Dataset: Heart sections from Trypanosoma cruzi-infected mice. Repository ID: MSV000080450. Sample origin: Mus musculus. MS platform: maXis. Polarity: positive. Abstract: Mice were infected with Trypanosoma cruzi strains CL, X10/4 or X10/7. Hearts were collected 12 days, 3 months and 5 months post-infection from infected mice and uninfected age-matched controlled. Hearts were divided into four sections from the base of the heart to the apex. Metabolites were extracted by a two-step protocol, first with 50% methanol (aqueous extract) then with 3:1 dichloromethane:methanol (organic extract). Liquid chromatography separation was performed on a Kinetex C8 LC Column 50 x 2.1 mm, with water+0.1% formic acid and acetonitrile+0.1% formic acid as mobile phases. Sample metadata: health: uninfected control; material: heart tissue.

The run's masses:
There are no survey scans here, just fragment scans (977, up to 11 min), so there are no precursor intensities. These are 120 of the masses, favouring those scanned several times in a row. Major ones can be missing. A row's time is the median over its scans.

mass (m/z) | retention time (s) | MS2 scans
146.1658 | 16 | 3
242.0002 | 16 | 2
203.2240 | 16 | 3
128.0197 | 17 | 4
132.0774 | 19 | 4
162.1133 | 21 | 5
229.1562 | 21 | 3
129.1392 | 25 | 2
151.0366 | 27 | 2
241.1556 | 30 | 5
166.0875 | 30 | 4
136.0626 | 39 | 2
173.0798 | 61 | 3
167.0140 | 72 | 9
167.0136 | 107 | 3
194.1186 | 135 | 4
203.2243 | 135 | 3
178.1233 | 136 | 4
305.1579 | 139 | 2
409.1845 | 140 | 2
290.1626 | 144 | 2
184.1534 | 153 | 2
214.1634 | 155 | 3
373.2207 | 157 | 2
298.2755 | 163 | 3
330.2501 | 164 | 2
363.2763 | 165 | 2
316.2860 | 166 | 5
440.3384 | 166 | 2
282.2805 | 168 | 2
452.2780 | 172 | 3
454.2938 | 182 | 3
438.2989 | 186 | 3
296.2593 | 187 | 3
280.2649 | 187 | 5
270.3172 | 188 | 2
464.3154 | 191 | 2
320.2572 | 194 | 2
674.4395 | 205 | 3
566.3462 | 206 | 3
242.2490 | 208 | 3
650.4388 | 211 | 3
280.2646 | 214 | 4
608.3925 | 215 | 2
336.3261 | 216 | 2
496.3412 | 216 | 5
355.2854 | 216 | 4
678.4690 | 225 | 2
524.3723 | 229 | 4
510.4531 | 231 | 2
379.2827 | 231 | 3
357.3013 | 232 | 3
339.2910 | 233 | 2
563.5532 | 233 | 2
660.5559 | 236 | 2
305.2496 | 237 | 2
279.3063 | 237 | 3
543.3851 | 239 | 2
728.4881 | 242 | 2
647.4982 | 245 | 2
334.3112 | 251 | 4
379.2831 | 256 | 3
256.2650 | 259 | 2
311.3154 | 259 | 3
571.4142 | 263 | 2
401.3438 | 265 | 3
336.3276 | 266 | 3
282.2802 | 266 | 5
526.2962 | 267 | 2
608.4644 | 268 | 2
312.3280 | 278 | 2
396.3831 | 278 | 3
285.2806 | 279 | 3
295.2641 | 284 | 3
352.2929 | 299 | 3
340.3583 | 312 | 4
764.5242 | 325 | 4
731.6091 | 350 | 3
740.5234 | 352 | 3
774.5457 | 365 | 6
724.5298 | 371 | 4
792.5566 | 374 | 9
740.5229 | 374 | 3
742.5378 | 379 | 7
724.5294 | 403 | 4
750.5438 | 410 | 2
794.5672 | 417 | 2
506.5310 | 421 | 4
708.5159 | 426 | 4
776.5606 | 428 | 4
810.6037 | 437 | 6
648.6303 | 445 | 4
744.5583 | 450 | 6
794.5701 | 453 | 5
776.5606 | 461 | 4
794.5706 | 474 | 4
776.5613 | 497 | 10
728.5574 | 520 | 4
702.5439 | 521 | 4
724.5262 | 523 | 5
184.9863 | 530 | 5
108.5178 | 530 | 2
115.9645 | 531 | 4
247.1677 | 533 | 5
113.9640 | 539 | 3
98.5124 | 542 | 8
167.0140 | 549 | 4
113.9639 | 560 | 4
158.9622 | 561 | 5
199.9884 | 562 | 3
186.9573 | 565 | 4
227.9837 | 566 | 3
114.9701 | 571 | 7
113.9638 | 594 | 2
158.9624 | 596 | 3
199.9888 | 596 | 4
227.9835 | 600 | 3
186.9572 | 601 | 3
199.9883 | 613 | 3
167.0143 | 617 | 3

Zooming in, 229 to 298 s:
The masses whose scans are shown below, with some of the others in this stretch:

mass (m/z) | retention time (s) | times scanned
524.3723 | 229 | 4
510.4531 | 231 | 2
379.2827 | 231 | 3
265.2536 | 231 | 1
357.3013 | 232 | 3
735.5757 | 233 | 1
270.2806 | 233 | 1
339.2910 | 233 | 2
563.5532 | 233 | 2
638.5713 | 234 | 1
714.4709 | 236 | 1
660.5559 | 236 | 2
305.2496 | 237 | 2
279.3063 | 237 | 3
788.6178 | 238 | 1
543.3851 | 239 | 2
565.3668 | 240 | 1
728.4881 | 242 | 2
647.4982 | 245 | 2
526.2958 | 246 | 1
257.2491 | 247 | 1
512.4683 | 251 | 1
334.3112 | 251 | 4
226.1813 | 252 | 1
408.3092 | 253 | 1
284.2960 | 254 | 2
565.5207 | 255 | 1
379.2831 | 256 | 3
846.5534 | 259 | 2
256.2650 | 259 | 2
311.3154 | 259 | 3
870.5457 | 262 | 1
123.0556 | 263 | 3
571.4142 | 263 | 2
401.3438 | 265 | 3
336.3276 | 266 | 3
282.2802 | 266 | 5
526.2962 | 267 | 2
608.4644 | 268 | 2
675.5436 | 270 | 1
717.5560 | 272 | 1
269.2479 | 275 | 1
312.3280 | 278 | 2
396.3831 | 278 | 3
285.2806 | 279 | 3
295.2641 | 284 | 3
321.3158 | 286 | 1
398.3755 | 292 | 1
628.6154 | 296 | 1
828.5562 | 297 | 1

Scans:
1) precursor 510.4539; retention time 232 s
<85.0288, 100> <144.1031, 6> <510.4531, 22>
CAR 24:1, C31H59NO4, [M+H]+; acylcarnitine by its class-specific fragments.
Fragment ions: 510.4531 C31H60NO4+ (precursor); 144.1031 C7H14NO2+; 85.0288 C4H5O2+

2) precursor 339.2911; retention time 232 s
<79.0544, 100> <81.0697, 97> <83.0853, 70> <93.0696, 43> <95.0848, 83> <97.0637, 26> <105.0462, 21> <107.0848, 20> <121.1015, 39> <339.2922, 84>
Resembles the [M+H-H2O]+ spectrum of Avocadene 1-acetate (C=CCCCCCCCCCCCC(O)CC(O)COC(C)=O, m/z 311.2581); the precursor differs by +C2H4. (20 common, 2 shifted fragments) Ion formula C21H39O3+. The link is tentative.
Fragment ions: 339.2922 C21H39O3+ (precursor); 121.1015 C9H13+; 107.0848 C8H11+; 95.0848 C7H11+; 93.0696 C7H9+; 83.0853 C6H11+; 81.0697 C6H9+; 79.0544 C6H7+

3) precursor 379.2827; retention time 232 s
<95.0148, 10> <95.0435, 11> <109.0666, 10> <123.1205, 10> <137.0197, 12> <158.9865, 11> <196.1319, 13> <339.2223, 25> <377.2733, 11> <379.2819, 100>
Ion formula C21H40NaO4+; adduct and structure open. This ion alone may not settle the call.

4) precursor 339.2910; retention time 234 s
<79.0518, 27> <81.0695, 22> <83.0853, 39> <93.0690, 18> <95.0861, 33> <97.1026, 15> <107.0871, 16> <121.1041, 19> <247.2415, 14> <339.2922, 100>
Ion formula C21H39O3+; adduct and structure open. This scan alone may not settle the call.

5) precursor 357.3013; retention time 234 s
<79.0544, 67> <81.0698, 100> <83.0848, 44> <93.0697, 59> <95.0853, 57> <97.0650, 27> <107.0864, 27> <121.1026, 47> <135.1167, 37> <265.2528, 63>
[M+H]+ of C21H40O4. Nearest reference: MG 18:1; the fit is partial.
Fragment ions: 265.2528 C18H33O+; 135.1167 C10H15+; 107.0864 C8H11+; 97.0650 C6H9O+; 95.0853 C7H11+; 93.0697 C7H9+; 83.0848 C6H11+; 81.0698 C6H9+; 79.0544 C6H7+

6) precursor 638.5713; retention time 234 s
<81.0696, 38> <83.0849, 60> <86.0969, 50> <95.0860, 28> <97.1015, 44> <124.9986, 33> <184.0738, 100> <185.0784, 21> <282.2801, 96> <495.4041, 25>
Small ions: 97.1015 C7H13+, 95.0860 C7H11+, 86.0969 C5H12N+, 83.0849 C6H11+, 81.0696 C6H9+.

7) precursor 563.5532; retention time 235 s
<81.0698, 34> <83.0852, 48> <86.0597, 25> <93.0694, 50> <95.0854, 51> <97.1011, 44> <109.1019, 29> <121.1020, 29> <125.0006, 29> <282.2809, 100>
Ion formula C36H71N2O2+; adduct and structure open.
Fragment ions: 282.2809 C18H36NO+; 121.1020 C9H13+; 109.1019 C8H13+; 97.1011 C7H13+; 95.0854 C7H11+; 93.0694 C7H9+; 86.0597 C4H8NO+; 83.0852 C6H11+; 81.0698 C6H9+

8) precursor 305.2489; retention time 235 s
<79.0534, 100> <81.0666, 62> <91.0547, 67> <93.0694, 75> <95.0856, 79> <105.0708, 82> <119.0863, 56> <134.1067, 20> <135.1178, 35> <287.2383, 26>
Ion formula C20H33O2+; adduct and structure open.
Fragment ions: 287.2383 C20H31O+; 135.1178 C10H15+; 119.0863 C9H11+; 105.0708 C8H9+; 95.0856 C7H11+; 93.0694 C7H9+; 91.0547 C7H7+; 79.0534 C6H7+

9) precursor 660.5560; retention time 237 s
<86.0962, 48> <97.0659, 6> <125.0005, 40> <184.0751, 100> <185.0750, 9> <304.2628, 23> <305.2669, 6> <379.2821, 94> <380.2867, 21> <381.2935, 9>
Small ions: 97.0659 C6H9O+, 86.0962 C5H12N+.

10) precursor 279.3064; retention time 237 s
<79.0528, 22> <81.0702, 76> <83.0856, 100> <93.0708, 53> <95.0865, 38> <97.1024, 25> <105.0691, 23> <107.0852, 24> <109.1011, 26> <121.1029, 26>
Small ions: 109.1011 C8H13+, 95.0865 C7H11+, 83.0856 C6H11+, 81.0702 C6H9+.

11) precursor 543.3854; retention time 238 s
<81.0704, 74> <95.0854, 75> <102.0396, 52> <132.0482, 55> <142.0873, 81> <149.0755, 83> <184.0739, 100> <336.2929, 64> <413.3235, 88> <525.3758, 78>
Precursor loses H2O to 525.3758. Small ions: 142.0873 C7H12NO2+, 95.0854 C7H11+, 81.0704 C6H9+.

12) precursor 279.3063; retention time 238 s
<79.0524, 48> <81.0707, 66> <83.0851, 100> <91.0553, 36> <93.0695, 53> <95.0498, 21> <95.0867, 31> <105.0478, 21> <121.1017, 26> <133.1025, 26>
Small ions: 81.0707 C6H9+.

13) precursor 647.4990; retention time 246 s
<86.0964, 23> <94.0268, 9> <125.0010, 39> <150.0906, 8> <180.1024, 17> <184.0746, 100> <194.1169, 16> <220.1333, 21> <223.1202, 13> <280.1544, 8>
Small ions: 86.0964 C5H12N+.

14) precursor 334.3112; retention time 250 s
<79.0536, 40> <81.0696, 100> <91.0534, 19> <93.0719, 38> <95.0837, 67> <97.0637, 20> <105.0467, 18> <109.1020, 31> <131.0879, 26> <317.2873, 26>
Ion formula C22H40NO+; adduct and structure open.

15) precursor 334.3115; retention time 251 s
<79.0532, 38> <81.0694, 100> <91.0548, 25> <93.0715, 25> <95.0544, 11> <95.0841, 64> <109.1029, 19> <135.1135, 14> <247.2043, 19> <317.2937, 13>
Tentative composition C22H40NO+.

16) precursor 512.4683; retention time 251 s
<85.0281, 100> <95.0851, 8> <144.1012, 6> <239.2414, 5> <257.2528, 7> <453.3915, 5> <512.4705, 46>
acylcarnitine; CAR 24:0; C31H61NO4; [M+H]+.
Fragment ions: 512.4705 C31H62NO4+ (precursor); 144.1012 C7H14NO2+; 95.0851 C7H11+; 85.0281 C4H5O2+

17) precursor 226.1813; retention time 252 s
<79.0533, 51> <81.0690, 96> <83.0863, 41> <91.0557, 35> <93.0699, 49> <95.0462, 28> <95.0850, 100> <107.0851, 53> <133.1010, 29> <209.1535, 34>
Ion formula C13H24NO2+; adduct and structure open.
Fragment ions: 209.1535 C13H21O2+; 133.1010 C10H13+; 107.0851 C8H11+; 95.0850 C7H11+; 93.0699 C7H9+; 83.0863 C6H11+; 81.0690 C6H9+

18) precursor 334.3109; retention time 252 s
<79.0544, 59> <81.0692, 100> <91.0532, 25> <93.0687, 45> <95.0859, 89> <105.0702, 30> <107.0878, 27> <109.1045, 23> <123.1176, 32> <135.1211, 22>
Ion formula C22H40NO+; adduct and structure open.
Fragment ions: 123.1176 C9H15+; 105.0702 C8H9+; 95.0859 C7H11+; 81.0692 C6H9+; 79.0544 C6H7+

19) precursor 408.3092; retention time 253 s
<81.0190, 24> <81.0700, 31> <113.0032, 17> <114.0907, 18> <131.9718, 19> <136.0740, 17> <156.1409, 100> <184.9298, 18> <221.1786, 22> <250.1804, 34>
Small ions: 81.0700 C6H9+.

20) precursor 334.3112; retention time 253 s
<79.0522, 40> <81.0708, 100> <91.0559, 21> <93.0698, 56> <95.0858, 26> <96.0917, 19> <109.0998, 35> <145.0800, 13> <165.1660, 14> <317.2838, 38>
Ion formula C22H40NO+; adduct and structure open.
Fragment ions: 317.2838 C22H37O+; 95.0858 C7H11+; 93.0698 C7H9+; 81.0708 C6H9+

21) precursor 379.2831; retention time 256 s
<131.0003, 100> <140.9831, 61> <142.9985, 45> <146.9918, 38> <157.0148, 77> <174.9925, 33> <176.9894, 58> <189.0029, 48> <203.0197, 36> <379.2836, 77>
Small ions: 142.9985 C5H3O5+.

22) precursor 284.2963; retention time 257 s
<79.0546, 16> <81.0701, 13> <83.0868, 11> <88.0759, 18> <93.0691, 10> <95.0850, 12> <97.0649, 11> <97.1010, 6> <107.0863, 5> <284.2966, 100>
C18H38NO+; most likely C18H37NO as [M+H]+. No structure assigned.
Fragment ions: 284.2966 C18H38NO+ (precursor); 107.0863 C8H11+; 97.1010 C7H13+; 97.0649 C6H9O+; 95.0850 C7H11+; 93.0691 C7H9+; 88.0759 C4H10NO+; 81.0701 C6H9+; 79.0546 C6H7+

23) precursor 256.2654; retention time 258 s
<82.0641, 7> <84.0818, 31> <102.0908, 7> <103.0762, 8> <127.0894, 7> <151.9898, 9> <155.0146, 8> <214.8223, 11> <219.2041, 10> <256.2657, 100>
Ion formula C16H34NO+; adduct and structure open. This scan alone may not settle the call.

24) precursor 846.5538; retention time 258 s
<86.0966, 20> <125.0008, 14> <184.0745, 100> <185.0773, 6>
A weak lead: PC 36:4;O4, C44H80NO12P, [M+H]+.
Fragment ions: 86.0966 C5H12N+

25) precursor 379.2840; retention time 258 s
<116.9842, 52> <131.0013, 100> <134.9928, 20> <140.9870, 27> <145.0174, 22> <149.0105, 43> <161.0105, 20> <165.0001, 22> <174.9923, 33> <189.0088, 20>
Tentative composition C23H39O4+. Some main peaks are unassigned, so the spectrum may be mixed.

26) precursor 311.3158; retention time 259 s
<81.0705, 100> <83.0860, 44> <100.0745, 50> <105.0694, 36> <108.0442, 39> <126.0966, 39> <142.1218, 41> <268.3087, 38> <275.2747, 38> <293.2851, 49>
Precursor loses HNCO to 268.3087. Small ions: 105.0694 C8H9+, 83.0860 C6H11+, 81.0705 C6H9+.

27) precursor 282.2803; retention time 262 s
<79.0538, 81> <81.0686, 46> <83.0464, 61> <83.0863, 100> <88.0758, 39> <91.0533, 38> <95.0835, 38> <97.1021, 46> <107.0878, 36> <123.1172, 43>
Small ions: 123.1172 C9H15+, 97.1021 C7H13+, 88.0758 C4H10NO+, 83.0863 C6H11+, 79.0538 C6H7+.

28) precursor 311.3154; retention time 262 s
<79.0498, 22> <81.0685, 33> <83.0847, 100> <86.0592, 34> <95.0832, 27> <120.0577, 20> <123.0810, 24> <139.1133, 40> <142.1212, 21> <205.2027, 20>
Small ions: 86.0592 C4H8NO+, 83.0847 C6H11+.

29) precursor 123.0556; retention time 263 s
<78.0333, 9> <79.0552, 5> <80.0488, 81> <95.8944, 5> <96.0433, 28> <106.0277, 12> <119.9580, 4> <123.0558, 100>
[M+H]+ of C6H6N2O, probably Nicotinamide, NC(=O)c1cccnc1.
Fragment ions: 123.0558 C6H7N2O+ (precursor); 80.0488 C5H6N+; 78.0333 C5H4N+
Candidates for C6H6N2O [M+H]+, with the chance of each: Nicotinamide, NC(=O)c1cccnc1: 89%; not listed: 11%

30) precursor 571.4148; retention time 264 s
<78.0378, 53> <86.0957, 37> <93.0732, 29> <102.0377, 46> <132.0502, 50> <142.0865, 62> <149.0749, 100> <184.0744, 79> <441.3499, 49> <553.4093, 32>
Small ions: 86.0957 C5H12N+.

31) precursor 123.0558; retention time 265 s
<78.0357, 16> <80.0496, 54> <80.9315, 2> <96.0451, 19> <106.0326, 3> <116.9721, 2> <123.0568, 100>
[M+H]+ of C6H6N2O, probably Nicotinamide, NC(=O)c1cccnc1.
Fragment ions: 123.0568 C6H7N2O+ (precursor); 96.0451 C5H6NO+; 80.0496 C5H6N+
Candidates for C6H6N2O [M+H]+, with the chance of each: Nicotinamide, NC(=O)c1cccnc1: 90%; not listed: 10%

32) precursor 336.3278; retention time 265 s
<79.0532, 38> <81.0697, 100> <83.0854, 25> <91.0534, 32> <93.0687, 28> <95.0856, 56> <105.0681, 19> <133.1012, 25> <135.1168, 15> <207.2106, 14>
Tentative composition C22H42NO+.
Fragment ions: 207.2106 C15H27+; 135.1168 C10H15+; 133.1012 C10H13+; 95.0856 C7H11+; 83.0854 C6H11+; 81.0697 C6H9+

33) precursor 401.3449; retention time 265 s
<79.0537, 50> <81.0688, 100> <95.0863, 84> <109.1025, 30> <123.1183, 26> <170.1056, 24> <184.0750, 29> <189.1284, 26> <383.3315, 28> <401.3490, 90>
Small ions: 95.0863 C7H11+, 79.0537 C6H7+.

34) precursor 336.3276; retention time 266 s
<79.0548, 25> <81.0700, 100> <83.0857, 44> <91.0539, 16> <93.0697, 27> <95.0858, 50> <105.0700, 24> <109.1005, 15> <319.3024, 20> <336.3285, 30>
Tentative composition C22H42NO+.
Fragment ions: 336.3285 C22H42NO+ (precursor); 109.1005 C8H13+; 105.0700 C8H9+; 95.0858 C7H11+; 93.0697 C7H9+; 91.0539 C7H7+; 83.0857 C6H11+; 81.0700 C6H9+; 79.0548 C6H7+

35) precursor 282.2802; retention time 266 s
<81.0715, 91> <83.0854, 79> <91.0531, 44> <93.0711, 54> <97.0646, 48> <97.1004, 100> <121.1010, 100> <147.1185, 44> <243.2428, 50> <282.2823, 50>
Small ions: 97.1004 C7H13+, 83.0854 C6H11+.

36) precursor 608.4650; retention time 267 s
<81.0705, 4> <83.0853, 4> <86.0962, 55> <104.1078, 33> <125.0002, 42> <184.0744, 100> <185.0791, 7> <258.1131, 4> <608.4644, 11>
Level 3: LPC 24:0 | C32H66NO7P | [M+H]+.
Fragment ions: 608.4644 C32H67NO7P+ (precursor); 104.1078 C5H14NO+; 86.0962 C5H12N+; 83.0853 C6H11+; 81.0705 C6H9+

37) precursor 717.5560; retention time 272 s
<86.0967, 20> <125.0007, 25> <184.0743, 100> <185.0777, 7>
Tentative composition C39H78N2O7P+.
Fragment ions: 86.0967 C5H12N+

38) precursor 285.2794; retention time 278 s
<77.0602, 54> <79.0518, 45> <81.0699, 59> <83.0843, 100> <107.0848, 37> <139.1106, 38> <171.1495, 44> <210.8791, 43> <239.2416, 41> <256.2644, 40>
Tentative composition C18H37O2+.

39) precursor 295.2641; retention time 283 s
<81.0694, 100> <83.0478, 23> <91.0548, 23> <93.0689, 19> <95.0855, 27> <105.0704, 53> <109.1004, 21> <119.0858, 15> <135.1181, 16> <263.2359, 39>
Ion formula C19H35O2+; adduct and structure open.
Fragment ions: 263.2359 C18H31O+; 119.0858 C9H11+; 109.1004 C8H13+; 105.0704 C8H9+; 95.0855 C7H11+; 91.0548 C7H7+; 81.0694 C6H9+

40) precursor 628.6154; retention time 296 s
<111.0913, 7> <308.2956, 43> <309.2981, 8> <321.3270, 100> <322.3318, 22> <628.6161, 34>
[M]+ of C41H78N3O; a weak lead is CCCCCCCCC=CCCCCCCCC(=O)NCC[N+]1(C)CCN=C1CCCCCCCC=CCCCCCCCC or something close to it.
Fragment ions: 628.6161 C41H78N3O+ (precursor); 321.3270 C21H41N2+; 308.2956 C20H38NO+; 111.0913 C6H11N2+
Candidates for C41H78N3O [M]+, with the chance of each: CCCCCCCCC=CCCCCCCCC(=O)NCC[N+]1(C)CCN=C1CCCCCCCC=CCCCCCCCC: 42%; not listed: 58%

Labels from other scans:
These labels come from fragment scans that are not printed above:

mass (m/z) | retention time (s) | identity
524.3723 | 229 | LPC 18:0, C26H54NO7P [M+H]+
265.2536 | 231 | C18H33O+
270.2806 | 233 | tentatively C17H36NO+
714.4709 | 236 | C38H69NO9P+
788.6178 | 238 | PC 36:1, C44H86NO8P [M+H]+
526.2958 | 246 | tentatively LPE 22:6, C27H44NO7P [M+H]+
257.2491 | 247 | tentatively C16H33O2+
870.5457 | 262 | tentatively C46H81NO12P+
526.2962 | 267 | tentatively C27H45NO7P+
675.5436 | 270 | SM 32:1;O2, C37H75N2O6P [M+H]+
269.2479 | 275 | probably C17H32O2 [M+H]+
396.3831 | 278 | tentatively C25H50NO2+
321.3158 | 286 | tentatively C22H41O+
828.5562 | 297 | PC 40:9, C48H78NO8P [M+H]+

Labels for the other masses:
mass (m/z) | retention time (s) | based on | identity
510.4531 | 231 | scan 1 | CAR 24:1, C31H59NO4 [M+H]+
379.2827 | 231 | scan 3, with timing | probably [M+Na]+ of the molecule that gives 357.3013 (tentatively MG 18:1 or an isomer)
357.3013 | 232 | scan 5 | tentatively MG 18:1 or an isomer, C21H40O4 [M+H]+
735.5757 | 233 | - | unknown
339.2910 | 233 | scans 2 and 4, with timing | probably [M+H-H2O]+ of the molecule that gives 357.3013 (tentatively MG 18:1 or an isomer)
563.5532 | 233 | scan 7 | C36H71N2O2+
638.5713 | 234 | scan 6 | unknown
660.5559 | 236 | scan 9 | unknown
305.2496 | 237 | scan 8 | C20H33O2+
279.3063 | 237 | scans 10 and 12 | unknown
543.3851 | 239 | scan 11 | unknown
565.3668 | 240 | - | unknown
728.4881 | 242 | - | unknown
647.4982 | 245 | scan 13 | unknown
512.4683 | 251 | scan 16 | CAR 24:0, C31H61NO4 [M+H]+
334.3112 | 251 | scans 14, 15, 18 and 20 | probably C22H40NO+
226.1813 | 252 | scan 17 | C13H24NO2+
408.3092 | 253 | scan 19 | unknown
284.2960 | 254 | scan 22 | probably C18H37NO [M+H]+
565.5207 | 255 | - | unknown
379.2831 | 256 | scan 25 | tentatively C23H39O4+ (the spectrum may be mixed)
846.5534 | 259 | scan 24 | tentatively PC 36:4;O4, C44H80NO12P [M+H]+
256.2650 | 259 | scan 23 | probably C16H34NO+
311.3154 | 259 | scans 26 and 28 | unknown
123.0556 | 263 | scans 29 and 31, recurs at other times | likely Nicotinamide, C6H6N2O [M+H]+ (perhaps background, or a peak's tail)
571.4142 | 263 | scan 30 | unknown
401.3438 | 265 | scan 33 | unknown
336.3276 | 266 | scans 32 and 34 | tentatively C22H42NO+
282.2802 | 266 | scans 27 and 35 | unknown
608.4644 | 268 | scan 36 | LPC 24:0, C32H66NO7P [M+H]+
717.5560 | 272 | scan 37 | tentatively C39H78N2O7P+
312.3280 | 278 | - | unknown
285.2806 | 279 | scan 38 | tentatively C18H37O2+
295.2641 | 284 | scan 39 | C19H35O2+
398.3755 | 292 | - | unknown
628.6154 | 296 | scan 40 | tentatively CCCCCCCCC=CCCCCCCCC(=O)NCC[N+]1(C)CCN=C1CCCCCCCC=CCCCCCCCC or an isomer, C41H78N3O [M]+, usually a lab contaminant

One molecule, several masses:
- At 232 s, 3 masses probably come from one molecule, tentatively MG 18:1 or an isomer (C21H40O4): 357.3013 [M+H]+, 379.2827 [M+Na]+ and 339.2910 [M+H-H2O]+.